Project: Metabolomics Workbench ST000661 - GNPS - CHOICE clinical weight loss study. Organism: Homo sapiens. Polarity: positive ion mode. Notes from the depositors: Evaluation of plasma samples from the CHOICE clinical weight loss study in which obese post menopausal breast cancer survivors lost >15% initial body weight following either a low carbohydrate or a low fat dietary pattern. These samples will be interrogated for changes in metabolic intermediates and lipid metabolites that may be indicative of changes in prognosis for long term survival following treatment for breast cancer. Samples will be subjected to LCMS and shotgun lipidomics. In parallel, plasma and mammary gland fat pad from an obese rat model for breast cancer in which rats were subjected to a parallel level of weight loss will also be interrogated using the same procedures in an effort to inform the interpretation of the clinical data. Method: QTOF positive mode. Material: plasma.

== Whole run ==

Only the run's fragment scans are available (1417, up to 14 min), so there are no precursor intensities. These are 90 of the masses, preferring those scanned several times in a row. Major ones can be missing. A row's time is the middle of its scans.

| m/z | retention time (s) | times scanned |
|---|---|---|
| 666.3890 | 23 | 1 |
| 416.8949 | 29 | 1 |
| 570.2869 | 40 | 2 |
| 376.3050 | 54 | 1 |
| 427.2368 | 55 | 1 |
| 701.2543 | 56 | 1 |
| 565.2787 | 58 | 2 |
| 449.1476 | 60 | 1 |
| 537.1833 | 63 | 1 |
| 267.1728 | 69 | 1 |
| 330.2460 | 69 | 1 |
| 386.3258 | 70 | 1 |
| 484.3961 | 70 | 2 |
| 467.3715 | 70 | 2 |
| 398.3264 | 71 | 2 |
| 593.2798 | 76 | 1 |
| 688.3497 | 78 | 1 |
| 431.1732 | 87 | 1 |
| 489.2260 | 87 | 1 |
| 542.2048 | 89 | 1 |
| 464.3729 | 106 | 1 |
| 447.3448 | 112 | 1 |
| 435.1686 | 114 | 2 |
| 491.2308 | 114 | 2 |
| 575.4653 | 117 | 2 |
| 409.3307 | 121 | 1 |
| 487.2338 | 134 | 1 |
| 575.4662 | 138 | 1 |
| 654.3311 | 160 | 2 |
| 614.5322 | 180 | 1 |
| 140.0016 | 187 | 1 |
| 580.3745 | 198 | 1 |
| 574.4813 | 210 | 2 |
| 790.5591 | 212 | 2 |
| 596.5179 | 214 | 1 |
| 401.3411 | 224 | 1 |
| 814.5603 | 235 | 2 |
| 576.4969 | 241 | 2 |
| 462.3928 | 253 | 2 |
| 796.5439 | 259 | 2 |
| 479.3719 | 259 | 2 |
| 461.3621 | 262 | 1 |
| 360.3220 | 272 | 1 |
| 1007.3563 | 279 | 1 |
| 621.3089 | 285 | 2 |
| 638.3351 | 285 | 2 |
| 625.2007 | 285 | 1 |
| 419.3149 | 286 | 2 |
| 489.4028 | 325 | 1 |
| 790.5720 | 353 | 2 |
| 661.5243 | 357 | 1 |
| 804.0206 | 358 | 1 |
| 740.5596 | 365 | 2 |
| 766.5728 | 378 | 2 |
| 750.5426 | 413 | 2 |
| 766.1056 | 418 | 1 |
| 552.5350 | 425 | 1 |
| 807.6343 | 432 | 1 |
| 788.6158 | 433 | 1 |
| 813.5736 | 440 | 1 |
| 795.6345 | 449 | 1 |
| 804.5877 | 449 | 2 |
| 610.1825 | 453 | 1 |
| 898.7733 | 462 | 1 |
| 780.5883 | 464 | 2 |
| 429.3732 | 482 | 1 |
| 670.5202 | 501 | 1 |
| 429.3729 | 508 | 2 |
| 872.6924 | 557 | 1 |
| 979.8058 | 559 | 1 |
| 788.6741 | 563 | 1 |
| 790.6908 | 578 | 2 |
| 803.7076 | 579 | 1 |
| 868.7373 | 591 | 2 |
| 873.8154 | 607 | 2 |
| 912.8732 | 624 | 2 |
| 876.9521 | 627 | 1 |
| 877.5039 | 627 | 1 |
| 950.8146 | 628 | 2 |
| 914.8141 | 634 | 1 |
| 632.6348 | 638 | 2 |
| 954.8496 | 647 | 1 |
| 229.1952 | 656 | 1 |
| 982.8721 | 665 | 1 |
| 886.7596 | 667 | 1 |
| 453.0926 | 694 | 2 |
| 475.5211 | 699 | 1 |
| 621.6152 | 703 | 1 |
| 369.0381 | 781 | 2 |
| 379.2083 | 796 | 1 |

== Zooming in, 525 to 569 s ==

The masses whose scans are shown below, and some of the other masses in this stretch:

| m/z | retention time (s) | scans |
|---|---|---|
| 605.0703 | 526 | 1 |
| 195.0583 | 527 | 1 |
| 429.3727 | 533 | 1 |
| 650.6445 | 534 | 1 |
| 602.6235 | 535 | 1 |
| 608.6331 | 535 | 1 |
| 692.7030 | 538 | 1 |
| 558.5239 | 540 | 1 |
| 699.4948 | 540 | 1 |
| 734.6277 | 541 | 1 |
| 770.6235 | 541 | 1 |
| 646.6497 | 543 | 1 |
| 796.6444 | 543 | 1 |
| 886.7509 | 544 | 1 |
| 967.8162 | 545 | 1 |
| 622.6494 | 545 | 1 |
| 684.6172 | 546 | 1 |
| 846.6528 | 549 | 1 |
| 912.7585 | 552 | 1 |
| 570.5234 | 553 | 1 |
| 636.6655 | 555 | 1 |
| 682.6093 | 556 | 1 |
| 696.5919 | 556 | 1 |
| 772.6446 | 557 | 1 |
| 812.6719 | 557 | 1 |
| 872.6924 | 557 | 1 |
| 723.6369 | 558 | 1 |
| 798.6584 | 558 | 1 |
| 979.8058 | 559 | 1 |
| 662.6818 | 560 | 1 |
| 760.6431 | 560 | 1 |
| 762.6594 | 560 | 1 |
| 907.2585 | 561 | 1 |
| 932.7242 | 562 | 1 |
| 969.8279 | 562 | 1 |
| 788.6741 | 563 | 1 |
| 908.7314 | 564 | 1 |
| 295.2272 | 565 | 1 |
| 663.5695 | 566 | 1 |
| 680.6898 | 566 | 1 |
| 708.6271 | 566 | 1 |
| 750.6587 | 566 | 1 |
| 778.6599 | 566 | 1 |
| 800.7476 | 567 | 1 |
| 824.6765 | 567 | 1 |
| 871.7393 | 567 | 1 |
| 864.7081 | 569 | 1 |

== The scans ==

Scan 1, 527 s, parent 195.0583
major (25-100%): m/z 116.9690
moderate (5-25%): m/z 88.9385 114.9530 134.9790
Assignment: Likely inorganic or metal-containing ion. Confidence 0.80.

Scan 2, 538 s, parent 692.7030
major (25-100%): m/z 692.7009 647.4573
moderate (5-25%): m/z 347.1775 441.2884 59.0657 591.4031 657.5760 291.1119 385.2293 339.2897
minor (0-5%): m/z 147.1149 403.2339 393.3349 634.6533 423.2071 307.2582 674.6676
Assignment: Likely inorganic or metal-containing ion. A better scan would help confirm this. Confidence 0.78.

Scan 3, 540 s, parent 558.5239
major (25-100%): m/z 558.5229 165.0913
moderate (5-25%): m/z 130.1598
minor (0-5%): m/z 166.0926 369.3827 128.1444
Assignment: Candidate ion formulas, none certain: C37H68NO2+, score 0.80. Top candidate: [M+H]+ of C37H67NO2. Assuming C37H68NO2+: peaks explained: 165.0913 C10H13O2+, 130.1598 C8H20N+. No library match.

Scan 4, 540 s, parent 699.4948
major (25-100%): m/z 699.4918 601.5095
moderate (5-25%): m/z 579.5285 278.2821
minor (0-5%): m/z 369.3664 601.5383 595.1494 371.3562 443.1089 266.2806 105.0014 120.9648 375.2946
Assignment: Composition C37H73NaO8P+; not identified further. A better scan would help confirm this.

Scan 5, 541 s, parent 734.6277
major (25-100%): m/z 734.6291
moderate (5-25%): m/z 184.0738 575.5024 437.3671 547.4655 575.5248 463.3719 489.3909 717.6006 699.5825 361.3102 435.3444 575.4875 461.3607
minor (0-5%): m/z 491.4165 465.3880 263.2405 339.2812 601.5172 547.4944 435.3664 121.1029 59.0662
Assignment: Mass differences fit NH3 to 717.6006. Formula: undetermined. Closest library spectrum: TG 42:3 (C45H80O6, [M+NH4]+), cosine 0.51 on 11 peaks; too weak to name it.

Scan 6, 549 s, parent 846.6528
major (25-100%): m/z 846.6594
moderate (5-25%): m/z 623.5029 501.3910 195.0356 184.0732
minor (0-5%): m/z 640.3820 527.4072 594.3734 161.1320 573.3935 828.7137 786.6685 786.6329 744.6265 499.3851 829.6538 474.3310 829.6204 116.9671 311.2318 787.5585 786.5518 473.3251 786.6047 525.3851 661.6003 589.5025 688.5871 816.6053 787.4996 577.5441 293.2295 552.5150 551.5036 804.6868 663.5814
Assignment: Mass differences fit C2H4O2 to 786.6329. Fragments with one fitting formula: 161.1320 C12H17+. Formula: undetermined. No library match.

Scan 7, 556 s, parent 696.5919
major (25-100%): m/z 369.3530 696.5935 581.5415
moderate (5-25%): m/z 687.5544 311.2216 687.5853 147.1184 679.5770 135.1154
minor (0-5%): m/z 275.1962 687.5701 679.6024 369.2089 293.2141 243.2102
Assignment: C45H78NO4+; most likely C45H74O4 as [M+NH4]+. No structure assigned. Confidence 0.86. Likely class: Steroids and steroid derivatives. A better scan would help confirm this.
Peaks: 311.2216 C18H31O4+; 369.3530 C27H45+; 696.5935 precursor

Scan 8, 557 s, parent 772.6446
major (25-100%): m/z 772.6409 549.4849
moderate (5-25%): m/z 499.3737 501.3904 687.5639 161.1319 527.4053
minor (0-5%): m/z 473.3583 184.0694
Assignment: Ion formula probably C46H87NNaO6+. Another ion of the same compound would help confirm this. Confidence 0.53.
Peaks: 161.1319 C12H17+; 473.3583 C28H50NaO4+; 499.3737 C30H52NaO4+; 501.3904 C30H54NaO4+; 527.4053 C32H56NaO4+; 772.6409 precursor

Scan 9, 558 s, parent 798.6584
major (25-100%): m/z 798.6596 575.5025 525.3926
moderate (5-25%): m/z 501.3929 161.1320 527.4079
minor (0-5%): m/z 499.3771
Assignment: Ion formula probably C50H88NO6+.
Peaks: 161.1320 C12H17+; 499.3771 C32H51O4+; 501.3929 C32H53O4+; 525.3926 C34H53O4+; 527.4079 C34H55O4+; 575.5025 C37H67O4+; 798.6596 precursor

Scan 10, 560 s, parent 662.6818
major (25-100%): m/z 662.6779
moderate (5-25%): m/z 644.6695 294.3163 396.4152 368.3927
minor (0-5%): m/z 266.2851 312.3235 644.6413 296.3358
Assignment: Probably Cer 44:0;O2, C44H89NO3, as [M+H-H2O]+. Confidence 0.84.
Peaks: 266.2851 C18H36N+; 294.3163 C20H40N+; 644.6695 C44H86NO+ loss of H2O; 662.6779 precursor

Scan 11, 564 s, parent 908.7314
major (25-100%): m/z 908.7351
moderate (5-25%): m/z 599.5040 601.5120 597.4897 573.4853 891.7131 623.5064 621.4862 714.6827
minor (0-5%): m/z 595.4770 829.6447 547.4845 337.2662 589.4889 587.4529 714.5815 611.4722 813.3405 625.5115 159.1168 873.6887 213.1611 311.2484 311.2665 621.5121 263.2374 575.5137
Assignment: C57H98NO7+; most likely C57H94O7 as [M+NH4]+. No structure assigned. Confidence 0.91. Likely class: Glycerolipids. A better scan would help confirm this.
Peaks: 159.1168 C12H15+; 547.4845 C39H63O+; 573.4853 C37H65O4+; 587.4529 C36H61NO5+•; 597.4897 C39H65O4+; 599.5040 C39H67O4+; 621.4862 C41H65O4+; 623.5064 C41H67O4+; 714.5815 C45H78O6+•; 908.7351 precursor

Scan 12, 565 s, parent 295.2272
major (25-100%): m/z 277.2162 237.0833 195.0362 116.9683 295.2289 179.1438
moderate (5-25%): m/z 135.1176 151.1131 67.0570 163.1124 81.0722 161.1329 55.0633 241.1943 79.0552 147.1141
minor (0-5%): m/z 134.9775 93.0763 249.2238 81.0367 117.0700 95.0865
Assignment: Mass differences fit H2O to 277.2162. Fragments with one fitting formula: 163.1124 C11H15O+, 161.1329 C12H17+, 135.1176 C10H15+. Formula: undetermined. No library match.

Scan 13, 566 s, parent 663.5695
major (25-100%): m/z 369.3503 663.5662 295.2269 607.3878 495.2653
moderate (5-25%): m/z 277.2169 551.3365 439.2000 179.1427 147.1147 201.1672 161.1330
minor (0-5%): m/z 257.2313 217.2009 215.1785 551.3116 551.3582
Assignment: Fragments with one fitting formula: 161.1330 C12H17+. Candidate ion formulas, none certain: C45H75O3+, score 0.49. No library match.

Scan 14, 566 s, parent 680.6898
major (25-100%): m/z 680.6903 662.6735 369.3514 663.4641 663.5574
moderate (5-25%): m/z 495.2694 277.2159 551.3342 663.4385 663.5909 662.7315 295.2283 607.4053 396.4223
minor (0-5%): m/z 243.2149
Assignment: Composition C44H90NO3+; not identified further. A better scan would help confirm this.

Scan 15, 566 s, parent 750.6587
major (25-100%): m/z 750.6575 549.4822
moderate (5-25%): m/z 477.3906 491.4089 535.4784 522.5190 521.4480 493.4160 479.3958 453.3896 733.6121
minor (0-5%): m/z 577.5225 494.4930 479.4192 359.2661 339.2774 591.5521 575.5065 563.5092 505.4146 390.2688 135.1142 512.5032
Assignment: Composition C46H88NO6+; not identified further. A better scan would help confirm this.

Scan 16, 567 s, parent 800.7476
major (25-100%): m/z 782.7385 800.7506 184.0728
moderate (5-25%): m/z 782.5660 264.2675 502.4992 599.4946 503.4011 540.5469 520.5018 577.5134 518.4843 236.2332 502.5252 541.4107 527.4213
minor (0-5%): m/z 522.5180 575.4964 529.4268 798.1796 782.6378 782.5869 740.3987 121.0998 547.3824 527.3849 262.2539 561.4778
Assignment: C52H98NO4+; most likely C52H97NO4 as [M+H]+. No structure assigned. A better scan would help confirm this. Confidence 0.84.
Peaks: 264.2675 C18H34N+; 502.4992 C34H64NO+; 782.7385 C52H96NO3+ loss of H2O; 800.7506 precursor
Possible structures for C52H97NO4 [M+H]+ (probability): CCCCCC=CCC=CCCCCCCCC(=O)OCC(NC(=O)CCCCCCCCCCCCCCC)C(O)C=CCCCCCCCCCCCCC (in silico) (0.14); something else (0.86)

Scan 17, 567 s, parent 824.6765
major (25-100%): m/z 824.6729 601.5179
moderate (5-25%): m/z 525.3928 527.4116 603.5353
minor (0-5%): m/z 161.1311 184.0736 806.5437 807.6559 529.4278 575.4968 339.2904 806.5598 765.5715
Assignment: Ion formula probably C52H90NO6+.
Peaks: 525.3928 C34H53O4+; 527.4116 C34H55O4+; 529.4278 C34H57O4+; 601.5179 C39H69O4+; 603.5353 C39H71O4+; 824.6729 precursor

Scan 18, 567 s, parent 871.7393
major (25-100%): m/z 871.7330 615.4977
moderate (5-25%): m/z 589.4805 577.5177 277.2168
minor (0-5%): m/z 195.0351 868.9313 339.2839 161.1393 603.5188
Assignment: Ion formula probably C55H99O7+.
Peaks: 277.2168 C18H29O2+; 577.5177 C37H69O4+; 589.4805 C37H65O5+; 615.4977 C39H67O5+; 871.7330 precursor

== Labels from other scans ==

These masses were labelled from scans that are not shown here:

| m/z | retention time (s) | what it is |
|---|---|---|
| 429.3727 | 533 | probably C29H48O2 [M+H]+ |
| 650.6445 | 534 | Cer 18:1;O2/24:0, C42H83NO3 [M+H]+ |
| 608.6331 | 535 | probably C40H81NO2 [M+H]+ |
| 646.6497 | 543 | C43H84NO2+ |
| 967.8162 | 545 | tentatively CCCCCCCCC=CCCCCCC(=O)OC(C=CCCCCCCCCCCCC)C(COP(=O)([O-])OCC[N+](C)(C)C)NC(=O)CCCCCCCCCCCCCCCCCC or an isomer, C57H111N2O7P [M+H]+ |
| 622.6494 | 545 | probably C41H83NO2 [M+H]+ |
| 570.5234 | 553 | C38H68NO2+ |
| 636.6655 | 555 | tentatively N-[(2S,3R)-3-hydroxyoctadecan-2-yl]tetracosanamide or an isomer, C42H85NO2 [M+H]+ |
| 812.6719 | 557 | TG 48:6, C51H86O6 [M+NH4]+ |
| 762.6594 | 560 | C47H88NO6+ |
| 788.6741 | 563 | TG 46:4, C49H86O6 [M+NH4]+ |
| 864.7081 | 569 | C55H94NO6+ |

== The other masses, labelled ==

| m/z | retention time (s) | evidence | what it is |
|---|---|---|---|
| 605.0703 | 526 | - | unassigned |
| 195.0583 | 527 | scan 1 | probably an inorganic or metal-containing ion |
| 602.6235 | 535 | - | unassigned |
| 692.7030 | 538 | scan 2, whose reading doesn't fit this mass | unassigned |
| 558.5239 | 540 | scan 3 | unassigned |
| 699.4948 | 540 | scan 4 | probably C37H73NaO8P+ |
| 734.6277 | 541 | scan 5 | unassigned |
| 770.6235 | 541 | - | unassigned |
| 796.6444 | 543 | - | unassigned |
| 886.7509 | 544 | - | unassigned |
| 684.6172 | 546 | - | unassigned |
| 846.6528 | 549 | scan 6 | unassigned |
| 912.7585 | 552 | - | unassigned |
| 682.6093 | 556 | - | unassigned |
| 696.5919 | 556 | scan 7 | probably C45H74O4 [M+NH4]+ |
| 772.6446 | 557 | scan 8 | tentatively C46H87NNaO6+ |
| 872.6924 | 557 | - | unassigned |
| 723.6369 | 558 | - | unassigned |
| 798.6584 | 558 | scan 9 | tentatively C50H88NO6+ |
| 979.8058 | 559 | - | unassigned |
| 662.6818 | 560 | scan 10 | likely Cer 44:0;O2, C44H89NO3 [M+H-H2O]+ |
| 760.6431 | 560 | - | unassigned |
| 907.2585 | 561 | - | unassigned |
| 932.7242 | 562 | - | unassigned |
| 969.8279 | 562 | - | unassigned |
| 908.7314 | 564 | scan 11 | probably C57H94O7 [M+NH4]+ |
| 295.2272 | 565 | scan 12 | unassigned |
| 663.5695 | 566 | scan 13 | unassigned |
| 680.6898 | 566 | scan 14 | probably C44H90NO3+ |
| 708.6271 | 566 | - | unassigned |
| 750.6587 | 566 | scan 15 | probably C46H88NO6+ |
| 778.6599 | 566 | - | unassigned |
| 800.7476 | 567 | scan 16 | probably C52H97NO4 [M+H]+ |
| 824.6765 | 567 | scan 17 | tentatively C52H90NO6+ |
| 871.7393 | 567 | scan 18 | tentatively C55H99O7+ |